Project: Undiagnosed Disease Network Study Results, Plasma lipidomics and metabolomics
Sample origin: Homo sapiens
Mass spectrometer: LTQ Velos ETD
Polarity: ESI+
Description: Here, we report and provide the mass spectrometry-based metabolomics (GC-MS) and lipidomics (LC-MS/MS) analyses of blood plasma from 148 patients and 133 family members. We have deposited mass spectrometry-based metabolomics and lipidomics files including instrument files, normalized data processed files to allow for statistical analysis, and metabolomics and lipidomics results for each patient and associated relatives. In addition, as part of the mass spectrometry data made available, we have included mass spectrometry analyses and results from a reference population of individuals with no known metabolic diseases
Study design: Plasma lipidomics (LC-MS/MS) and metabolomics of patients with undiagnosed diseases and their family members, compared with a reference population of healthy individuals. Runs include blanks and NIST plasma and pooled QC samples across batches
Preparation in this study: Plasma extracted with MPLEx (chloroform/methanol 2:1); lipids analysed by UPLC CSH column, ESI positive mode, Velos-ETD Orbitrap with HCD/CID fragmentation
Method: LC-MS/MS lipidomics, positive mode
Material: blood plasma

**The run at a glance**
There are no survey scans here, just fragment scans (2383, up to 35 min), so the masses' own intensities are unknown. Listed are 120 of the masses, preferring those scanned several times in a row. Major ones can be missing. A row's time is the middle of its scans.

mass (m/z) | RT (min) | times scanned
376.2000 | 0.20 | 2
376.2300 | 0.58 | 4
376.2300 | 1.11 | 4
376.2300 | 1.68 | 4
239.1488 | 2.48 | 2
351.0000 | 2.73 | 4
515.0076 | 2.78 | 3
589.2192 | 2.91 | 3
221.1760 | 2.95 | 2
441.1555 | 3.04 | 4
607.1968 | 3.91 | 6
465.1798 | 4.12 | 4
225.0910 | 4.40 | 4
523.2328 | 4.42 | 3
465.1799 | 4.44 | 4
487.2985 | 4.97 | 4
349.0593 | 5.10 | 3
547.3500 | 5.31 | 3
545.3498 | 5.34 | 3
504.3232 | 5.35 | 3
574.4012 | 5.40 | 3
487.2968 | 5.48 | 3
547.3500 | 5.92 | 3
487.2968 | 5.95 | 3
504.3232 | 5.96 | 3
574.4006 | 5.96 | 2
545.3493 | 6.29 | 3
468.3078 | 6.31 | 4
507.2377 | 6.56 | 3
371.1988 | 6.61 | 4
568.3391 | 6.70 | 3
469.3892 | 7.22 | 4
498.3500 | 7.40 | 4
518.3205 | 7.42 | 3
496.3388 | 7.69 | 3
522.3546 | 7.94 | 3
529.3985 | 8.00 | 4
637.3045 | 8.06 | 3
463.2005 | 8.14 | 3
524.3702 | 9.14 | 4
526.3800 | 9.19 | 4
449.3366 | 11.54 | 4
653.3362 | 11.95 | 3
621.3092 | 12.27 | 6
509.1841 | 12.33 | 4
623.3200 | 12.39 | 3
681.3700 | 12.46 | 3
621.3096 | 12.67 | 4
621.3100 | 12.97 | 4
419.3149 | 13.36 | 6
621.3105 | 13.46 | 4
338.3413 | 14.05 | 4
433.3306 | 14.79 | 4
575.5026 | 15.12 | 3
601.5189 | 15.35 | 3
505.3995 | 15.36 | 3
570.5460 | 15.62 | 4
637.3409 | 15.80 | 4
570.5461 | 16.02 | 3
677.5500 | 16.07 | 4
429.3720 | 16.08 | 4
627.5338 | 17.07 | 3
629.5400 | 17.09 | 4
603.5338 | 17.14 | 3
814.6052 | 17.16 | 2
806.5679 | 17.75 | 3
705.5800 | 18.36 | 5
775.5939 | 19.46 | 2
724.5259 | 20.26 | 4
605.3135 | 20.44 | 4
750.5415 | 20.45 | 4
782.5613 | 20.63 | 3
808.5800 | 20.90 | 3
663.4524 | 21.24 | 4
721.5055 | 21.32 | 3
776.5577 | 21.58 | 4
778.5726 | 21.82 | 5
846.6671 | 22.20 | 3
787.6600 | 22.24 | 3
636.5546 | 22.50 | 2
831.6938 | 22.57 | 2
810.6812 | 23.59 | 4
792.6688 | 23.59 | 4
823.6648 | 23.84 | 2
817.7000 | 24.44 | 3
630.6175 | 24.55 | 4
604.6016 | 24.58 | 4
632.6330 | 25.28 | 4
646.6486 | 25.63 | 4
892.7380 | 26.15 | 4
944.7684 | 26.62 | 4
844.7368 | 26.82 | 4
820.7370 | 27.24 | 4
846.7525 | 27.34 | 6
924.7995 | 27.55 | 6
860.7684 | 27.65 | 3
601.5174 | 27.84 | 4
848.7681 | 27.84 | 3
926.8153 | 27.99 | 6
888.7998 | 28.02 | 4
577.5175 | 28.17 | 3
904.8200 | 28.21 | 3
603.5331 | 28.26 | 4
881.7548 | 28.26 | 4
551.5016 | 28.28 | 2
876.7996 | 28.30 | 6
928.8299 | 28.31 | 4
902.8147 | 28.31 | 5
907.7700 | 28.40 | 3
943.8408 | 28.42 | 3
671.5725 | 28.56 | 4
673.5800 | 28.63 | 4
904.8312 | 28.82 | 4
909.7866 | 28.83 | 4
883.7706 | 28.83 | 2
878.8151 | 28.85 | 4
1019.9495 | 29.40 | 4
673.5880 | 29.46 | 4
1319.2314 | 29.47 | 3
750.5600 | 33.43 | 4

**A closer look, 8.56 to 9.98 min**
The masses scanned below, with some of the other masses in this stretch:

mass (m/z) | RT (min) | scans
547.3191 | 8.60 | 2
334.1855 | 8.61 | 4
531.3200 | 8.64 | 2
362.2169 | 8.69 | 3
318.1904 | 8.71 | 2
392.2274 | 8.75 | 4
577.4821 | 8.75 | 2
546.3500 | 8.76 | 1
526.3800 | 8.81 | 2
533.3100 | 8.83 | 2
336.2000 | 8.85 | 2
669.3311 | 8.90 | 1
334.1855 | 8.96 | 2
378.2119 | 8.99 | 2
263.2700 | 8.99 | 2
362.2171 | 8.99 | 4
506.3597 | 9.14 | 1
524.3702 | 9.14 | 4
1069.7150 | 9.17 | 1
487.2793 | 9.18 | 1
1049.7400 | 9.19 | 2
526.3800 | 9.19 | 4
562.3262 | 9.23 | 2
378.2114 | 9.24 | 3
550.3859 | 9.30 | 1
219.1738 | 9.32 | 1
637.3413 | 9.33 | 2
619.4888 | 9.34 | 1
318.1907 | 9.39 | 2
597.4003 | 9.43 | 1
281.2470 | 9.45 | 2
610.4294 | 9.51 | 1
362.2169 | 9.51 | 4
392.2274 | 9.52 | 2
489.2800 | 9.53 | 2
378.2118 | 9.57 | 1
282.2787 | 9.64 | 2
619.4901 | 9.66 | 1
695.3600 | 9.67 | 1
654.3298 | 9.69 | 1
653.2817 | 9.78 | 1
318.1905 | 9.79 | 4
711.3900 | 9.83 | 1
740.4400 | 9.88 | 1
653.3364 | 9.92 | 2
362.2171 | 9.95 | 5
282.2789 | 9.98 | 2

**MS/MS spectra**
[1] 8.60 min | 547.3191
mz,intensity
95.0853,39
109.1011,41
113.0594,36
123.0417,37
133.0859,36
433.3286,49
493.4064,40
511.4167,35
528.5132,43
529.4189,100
Fragments with one fitting formula: 133.0859 C6H13O3+, 109.1011 C8H13+, 95.0853 C7H11+. Possible markers: 133.0859 (polyethylene glycol unit).

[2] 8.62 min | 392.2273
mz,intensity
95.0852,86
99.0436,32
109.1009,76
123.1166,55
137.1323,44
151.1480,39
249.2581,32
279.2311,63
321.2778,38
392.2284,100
Tentative composition C18H34NO8+. This spectrum alone may not be enough to confirm it.
Peak assignments: 392.2284: C18H34NO8+ (precursor); 151.1480: C11H19+; 137.1323: C10H17+; 123.1166: C9H15+; 109.1009: C8H13+; 99.0436: C5H7O2+; 95.0852: C7H11+

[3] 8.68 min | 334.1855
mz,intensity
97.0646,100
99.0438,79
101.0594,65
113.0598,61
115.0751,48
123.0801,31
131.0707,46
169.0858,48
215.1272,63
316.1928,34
C15H28NO7+; most likely C15H24O7 as [M+NH4]+. No structure assigned. This scan alone may not settle the call.
Peak assignments: 215.1272: C11H19O4+; 169.0858: C9H13O3+; 131.0707: C6H11O3+; 123.0801: C8H11O+; 115.0751: C6H11O2+; 113.0598: C6H9O2+; 101.0594: C5H9O2+; 99.0438: C5H7O2+; 97.0646: C6H9O+

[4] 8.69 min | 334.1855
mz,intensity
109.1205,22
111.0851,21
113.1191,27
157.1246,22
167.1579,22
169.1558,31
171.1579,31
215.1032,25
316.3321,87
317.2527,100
The ion is C15H28NO7+. This scan alone may not settle the call.

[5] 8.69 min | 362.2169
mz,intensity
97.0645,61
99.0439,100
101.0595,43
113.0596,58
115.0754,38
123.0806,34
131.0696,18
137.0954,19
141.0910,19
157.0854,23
C17H32NO7+; most likely C17H28O7 as [M+NH4]+. No structure assigned.
Peak assignments: 157.0854: C8H13O3+; 141.0910: C8H13O2+; 137.0954: C9H13O+; 131.0696: C6H11O3+; 123.0806: C8H11O+; 115.0754: C6H11O2+; 113.0596: C6H9O2+; 101.0595: C5H9O2+; 99.0439: C5H7O2+; 97.0645: C6H9O+

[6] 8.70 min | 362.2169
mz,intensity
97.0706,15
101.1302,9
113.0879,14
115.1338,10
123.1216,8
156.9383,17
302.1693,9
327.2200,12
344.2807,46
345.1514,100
The ion is C17H32NO7+. This scan alone may not settle the call.

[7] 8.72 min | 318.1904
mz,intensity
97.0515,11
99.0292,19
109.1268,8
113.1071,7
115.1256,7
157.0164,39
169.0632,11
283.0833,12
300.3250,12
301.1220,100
The ion is C15H28NO6+. This scan alone may not settle the call. Much of the strong signal is not assigned to this ion.

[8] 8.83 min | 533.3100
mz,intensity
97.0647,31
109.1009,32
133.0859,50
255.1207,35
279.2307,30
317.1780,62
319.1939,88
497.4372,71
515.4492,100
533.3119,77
Tentative composition C30H45O8+. This scan alone may not settle the call.

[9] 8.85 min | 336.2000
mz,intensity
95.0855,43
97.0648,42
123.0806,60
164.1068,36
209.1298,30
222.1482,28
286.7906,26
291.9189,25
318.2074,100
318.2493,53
Fragments with one fitting formula: 164.1068 C10H14NO+, 123.0806 C8H11O+, 97.0648 C6H9O+, 95.0855 C7H11+.

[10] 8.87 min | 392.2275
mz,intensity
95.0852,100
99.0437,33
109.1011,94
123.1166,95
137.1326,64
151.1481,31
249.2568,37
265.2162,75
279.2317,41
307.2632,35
Tentative composition C18H34NO8+. This spectrum alone may not be enough to confirm it.
Peak assignments: 265.2162: C17H29O2+; 151.1481: C11H19+; 137.1326: C10H17+; 123.1166: C9H15+; 109.1011: C8H13+; 99.0437: C5H7O2+; 95.0852: C7H11+

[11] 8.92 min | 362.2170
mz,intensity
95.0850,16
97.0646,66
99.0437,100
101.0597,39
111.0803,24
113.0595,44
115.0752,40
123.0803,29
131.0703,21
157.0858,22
C17H32NO7+; most likely C17H28O7 as [M+NH4]+. No structure assigned.
Peak assignments: 157.0858: C8H13O3+; 131.0703: C6H11O3+; 123.0803: C8H11O+; 115.0752: C6H11O2+; 113.0595: C6H9O2+; 111.0803: C7H11O+; 101.0597: C5H9O2+; 99.0437: C5H7O2+; 97.0646: C6H9O+; 95.0850: C7H11+

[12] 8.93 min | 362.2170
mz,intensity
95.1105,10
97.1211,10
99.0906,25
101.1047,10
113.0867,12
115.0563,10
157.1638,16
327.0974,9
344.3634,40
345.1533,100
The ion is C17H32NO7+. This scan alone may not settle the call.

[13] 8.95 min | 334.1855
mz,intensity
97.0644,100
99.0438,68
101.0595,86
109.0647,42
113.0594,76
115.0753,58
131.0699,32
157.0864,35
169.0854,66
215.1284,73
Tentative composition C15H28NO7+. This spectrum alone may not be enough to confirm it.
Peak assignments: 215.1284: C11H19O4+; 169.0854: C9H13O3+; 157.0864: C8H13O3+; 131.0699: C6H11O3+; 115.0753: C6H11O2+; 113.0594: C6H9O2+; 109.0647: C7H9O+; 101.0595: C5H9O2+; 99.0438: C5H7O2+; 97.0644: C6H9O+

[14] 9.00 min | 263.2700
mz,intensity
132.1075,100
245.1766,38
Tentative composition C14H35N2O2+. This scan alone may not settle the call. Much of the strong signal is not assigned to this ion.

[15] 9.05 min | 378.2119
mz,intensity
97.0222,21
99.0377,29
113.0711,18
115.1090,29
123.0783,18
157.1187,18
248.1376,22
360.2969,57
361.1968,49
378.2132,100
Fragments with one fitting formula: 113.0711 C5H9N2O+.

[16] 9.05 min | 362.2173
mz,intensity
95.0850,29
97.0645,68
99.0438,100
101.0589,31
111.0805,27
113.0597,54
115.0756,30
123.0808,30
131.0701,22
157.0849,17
C17H32NO7+; most likely C17H28O7 as [M+NH4]+. No structure assigned.
Peak assignments: 157.0849: C8H13O3+; 131.0701: C6H11O3+; 123.0808: C8H11O+; 115.0756: C6H11O2+; 113.0597: C6H9O2+; 111.0805: C7H11O+; 101.0589: C5H9O2+; 99.0438: C5H7O2+; 97.0645: C6H9O+; 95.0850: C7H11+

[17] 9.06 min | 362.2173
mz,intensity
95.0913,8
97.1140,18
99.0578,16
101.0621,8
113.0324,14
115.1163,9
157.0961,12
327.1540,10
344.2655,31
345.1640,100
The ion is C17H32NO7+. This scan alone may not settle the call.

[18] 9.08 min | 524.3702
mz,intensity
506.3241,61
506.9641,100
Tentative composition C26H55NO7P+. Much of the strong signal is not assigned to this ion.

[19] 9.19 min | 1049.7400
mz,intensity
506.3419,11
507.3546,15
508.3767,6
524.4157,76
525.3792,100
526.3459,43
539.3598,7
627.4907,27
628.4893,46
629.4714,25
Tentative composition C52H109N2O14P2+. What was isolated is the M+2 isotope of that ion.

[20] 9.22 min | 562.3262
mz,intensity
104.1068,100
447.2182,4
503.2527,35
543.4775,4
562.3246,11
Tentatively the lipid LPC 18:0 (C26H54NO7P, [M+K]+).
Peak assignments: 562.3246: C26H54KNO7P+ (precursor); 503.2527: C23H45KO7P+ (loss of C3H9N); 104.1068: C5H14NO+

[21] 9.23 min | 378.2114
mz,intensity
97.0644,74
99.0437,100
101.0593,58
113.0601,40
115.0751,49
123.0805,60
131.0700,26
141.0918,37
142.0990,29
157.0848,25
Tentative composition C17H32NO8+. This spectrum alone may not be enough to confirm it.
Peak assignments: 157.0848: C8H13O3+; 141.0918: C8H13O2+; 131.0700: C6H11O3+; 123.0805: C8H11O+; 115.0751: C6H11O2+; 113.0601: C6H9O2+; 101.0593: C5H9O2+; 99.0437: C5H7O2+; 97.0644: C6H9O+

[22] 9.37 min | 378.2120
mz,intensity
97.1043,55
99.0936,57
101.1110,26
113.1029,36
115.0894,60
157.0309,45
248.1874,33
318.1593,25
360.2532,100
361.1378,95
Not annotated.

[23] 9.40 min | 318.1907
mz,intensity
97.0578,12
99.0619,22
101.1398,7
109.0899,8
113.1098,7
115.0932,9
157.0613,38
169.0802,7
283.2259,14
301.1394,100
The ion is C15H28NO6+. This scan alone may not settle the call. Much of the strong signal is not assigned to this ion.

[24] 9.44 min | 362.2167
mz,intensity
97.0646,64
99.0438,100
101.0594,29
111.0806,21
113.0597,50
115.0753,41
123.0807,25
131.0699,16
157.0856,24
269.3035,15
C17H32NO7+; most likely C17H28O7 as [M+NH4]+. No structure assigned.
Peak assignments: 157.0856: C8H13O3+; 131.0699: C6H11O3+; 123.0807: C8H11O+; 115.0753: C6H11O2+; 113.0597: C6H9O2+; 111.0806: C7H11O+; 101.0594: C5H9O2+; 99.0438: C5H7O2+; 97.0646: C6H9O+

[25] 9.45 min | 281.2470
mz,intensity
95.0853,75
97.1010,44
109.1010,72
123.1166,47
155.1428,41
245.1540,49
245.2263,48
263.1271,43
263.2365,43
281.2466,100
The ion is C18H33O2+.
Peak assignments: 281.2466: C18H33O2+ (precursor); 263.2365: C18H31O+ (loss of H2O); 245.2263: C18H29+ (loss of 2 H2O); 155.1428: C10H19O+; 123.1166: C9H15+; 109.1010: C8H13+; 97.1010: C7H13+; 95.0853: C7H11+

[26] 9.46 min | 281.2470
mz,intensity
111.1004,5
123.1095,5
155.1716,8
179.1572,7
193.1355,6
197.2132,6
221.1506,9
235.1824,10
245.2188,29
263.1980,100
Tentative composition C18H33O2+. This scan alone may not settle the call. Much of the strong signal is not assigned to this ion.

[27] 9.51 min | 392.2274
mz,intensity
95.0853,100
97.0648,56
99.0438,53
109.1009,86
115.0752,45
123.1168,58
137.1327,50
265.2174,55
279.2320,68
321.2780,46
Fragments with one fitting formula: 137.1327 C10H17+, 123.1168 C9H15+, 115.0752 C6H11O2+, 109.1009 C8H13+, 97.0648 C6H9O+, 95.0853 C7H11+.

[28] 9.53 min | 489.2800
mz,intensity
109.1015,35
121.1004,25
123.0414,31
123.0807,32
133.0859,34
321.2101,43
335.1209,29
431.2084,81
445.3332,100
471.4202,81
Tentative composition C26H42NaO7+. This scan alone may not settle the call.

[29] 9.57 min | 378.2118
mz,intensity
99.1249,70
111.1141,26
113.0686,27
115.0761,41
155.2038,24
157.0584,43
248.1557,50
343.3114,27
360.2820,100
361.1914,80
Unknown.

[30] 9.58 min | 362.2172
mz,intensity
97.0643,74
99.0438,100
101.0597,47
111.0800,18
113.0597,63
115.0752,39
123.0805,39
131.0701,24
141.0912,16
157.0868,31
C17H32NO7+; most likely C17H28O7 as [M+NH4]+. No structure assigned.
Peak assignments: 141.0912: C8H13O2+; 131.0701: C6H11O3+; 123.0805: C8H11O+; 115.0752: C6H11O2+; 113.0597: C6H9O2+; 111.0800: C7H11O+; 101.0597: C5H9O2+; 99.0438: C5H7O2+; 97.0643: C6H9O+

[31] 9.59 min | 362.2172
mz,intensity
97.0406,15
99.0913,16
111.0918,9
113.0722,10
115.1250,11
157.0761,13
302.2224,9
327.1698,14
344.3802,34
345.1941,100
The ion is C17H32NO7+. This scan alone may not settle the call.

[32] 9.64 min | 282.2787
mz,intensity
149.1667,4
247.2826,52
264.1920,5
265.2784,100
Tentative composition C18H36NO+. This scan alone may not settle the call.

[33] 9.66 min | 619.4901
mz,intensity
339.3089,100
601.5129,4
Tentative composition C36H68NaO6+. This scan alone may not settle the call.

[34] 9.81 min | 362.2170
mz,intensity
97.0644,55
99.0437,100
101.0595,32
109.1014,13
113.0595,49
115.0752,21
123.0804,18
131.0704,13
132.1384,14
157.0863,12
C17H32NO7+; most likely C17H28O7 as [M+NH4]+. No structure assigned.
Peak assignments: 157.0863: C8H13O3+; 131.0704: C6H11O3+; 123.0804: C8H11O+; 115.0752: C6H11O2+; 113.0595: C6H9O2+; 109.1014: C8H13+; 101.0595: C5H9O2+; 99.0437: C5H7O2+; 97.0644: C6H9O+

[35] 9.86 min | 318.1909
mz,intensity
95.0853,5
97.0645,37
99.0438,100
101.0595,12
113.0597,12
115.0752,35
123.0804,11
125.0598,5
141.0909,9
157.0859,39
C15H28NO6+; most likely C15H24O6 as [M+NH4]+. No structure assigned.
Possible structures for C15H24O6 [M+NH4]+ (probability): CC=COC1C(C2COC(C)(C)O2)OC2OC(C)(C)OC21: 11%; something else: 89%
Peak assignments: 157.0859: C8H13O3+; 141.0909: C8H13O2+; 125.0598: C7H9O2+; 123.0804: C8H11O+; 115.0752: C6H11O2+; 113.0597: C6H9O2+; 101.0595: C5H9O2+; 99.0438: C5H7O2+; 97.0645: C6H9O+; 95.0853: C7H11+

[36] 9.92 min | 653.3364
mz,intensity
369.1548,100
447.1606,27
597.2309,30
Best formula C36H41FN8O3 as [M+H]+; not identified further.
Peak assignments: 447.1606: C28H20FN4O+; 369.1548: C17H19N7O3+•

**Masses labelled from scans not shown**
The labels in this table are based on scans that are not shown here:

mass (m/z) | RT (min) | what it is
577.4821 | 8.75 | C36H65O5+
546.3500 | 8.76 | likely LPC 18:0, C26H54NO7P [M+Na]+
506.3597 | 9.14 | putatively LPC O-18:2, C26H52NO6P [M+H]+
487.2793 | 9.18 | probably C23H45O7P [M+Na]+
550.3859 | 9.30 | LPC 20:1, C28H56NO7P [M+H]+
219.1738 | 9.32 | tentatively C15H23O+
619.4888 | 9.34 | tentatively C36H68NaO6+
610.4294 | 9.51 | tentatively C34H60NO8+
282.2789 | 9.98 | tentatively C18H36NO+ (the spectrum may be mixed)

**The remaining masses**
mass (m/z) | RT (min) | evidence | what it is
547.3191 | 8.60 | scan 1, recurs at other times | no label (perhaps background, or a peak's tail)
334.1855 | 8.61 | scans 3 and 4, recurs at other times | probably C15H24O7 [M+NH4]+ (perhaps background, or a peak's tail)
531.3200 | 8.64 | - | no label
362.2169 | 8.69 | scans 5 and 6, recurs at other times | probably C17H28O7 [M+NH4]+ (perhaps background, or a peak's tail)
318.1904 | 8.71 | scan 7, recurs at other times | probably C15H28NO6+ (the spectrum may be mixed) (perhaps background, or a peak's tail)
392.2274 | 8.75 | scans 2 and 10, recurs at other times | tentatively C18H34NO8+ (perhaps background, or a peak's tail)
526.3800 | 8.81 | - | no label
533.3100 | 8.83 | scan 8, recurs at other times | tentatively C30H45O8+ (perhaps background, or a peak's tail)
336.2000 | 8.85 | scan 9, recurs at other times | no label (perhaps background, or a peak's tail)
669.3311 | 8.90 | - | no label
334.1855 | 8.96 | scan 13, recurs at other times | tentatively C15H28NO7+ (perhaps background, or a peak's tail)
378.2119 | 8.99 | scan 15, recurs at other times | no label (perhaps background, or a peak's tail)
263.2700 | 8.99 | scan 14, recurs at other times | tentatively C14H35N2O2+ (the spectrum may be mixed) (perhaps background, or a peak's tail)
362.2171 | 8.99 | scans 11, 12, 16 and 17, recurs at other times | probably C17H28O7 [M+NH4]+ (perhaps background, or a peak's tail)
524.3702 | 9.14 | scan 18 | tentatively C26H55NO7P+ (the spectrum may be mixed)
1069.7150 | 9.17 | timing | probably [2M+Na]+ of the molecule that gives 562.3262 (tentatively LPC 18:0)
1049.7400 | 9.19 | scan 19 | perhaps an isotope peak of C52H109N2O14P2+
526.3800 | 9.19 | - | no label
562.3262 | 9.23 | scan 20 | tentatively LPC 18:0, C26H54NO7P [M+K]+
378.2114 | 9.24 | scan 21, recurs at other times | tentatively C17H32NO8+ (perhaps background, or a peak's tail)
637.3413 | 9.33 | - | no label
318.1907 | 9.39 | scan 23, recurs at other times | probably C15H28NO6+ (the spectrum may be mixed) (perhaps background, or a peak's tail)
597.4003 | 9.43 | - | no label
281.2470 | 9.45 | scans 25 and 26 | C18H33O2+
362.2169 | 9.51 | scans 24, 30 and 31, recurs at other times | probably C17H28O7 [M+NH4]+ (perhaps background, or a peak's tail)
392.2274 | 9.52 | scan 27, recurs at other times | no label (perhaps background, or a peak's tail)
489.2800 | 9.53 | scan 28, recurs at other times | tentatively C26H42NaO7+ (perhaps background, or a peak's tail)
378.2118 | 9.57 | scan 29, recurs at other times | no label (perhaps background, or a peak's tail)
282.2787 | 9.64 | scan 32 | tentatively C18H36NO+
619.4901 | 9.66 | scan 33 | tentatively C36H68NaO6+
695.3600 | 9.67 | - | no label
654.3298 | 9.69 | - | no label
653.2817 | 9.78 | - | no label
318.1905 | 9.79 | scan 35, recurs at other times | probably C15H24O6 [M+NH4]+ (perhaps background, or a peak's tail)
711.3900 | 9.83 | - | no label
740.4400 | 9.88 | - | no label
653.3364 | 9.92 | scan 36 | probably C36H41FN8O3 [M+H]+
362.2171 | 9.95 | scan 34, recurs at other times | probably C17H28O7 [M+NH4]+ (perhaps background, or a peak's tail)

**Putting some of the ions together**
- At 9.23 min, 2 masses probably come from one molecule, tentatively LPC 18:0 (C26H54NO7P): 562.3262 [M+K]+ and 1069.7150 [2M+Na]+.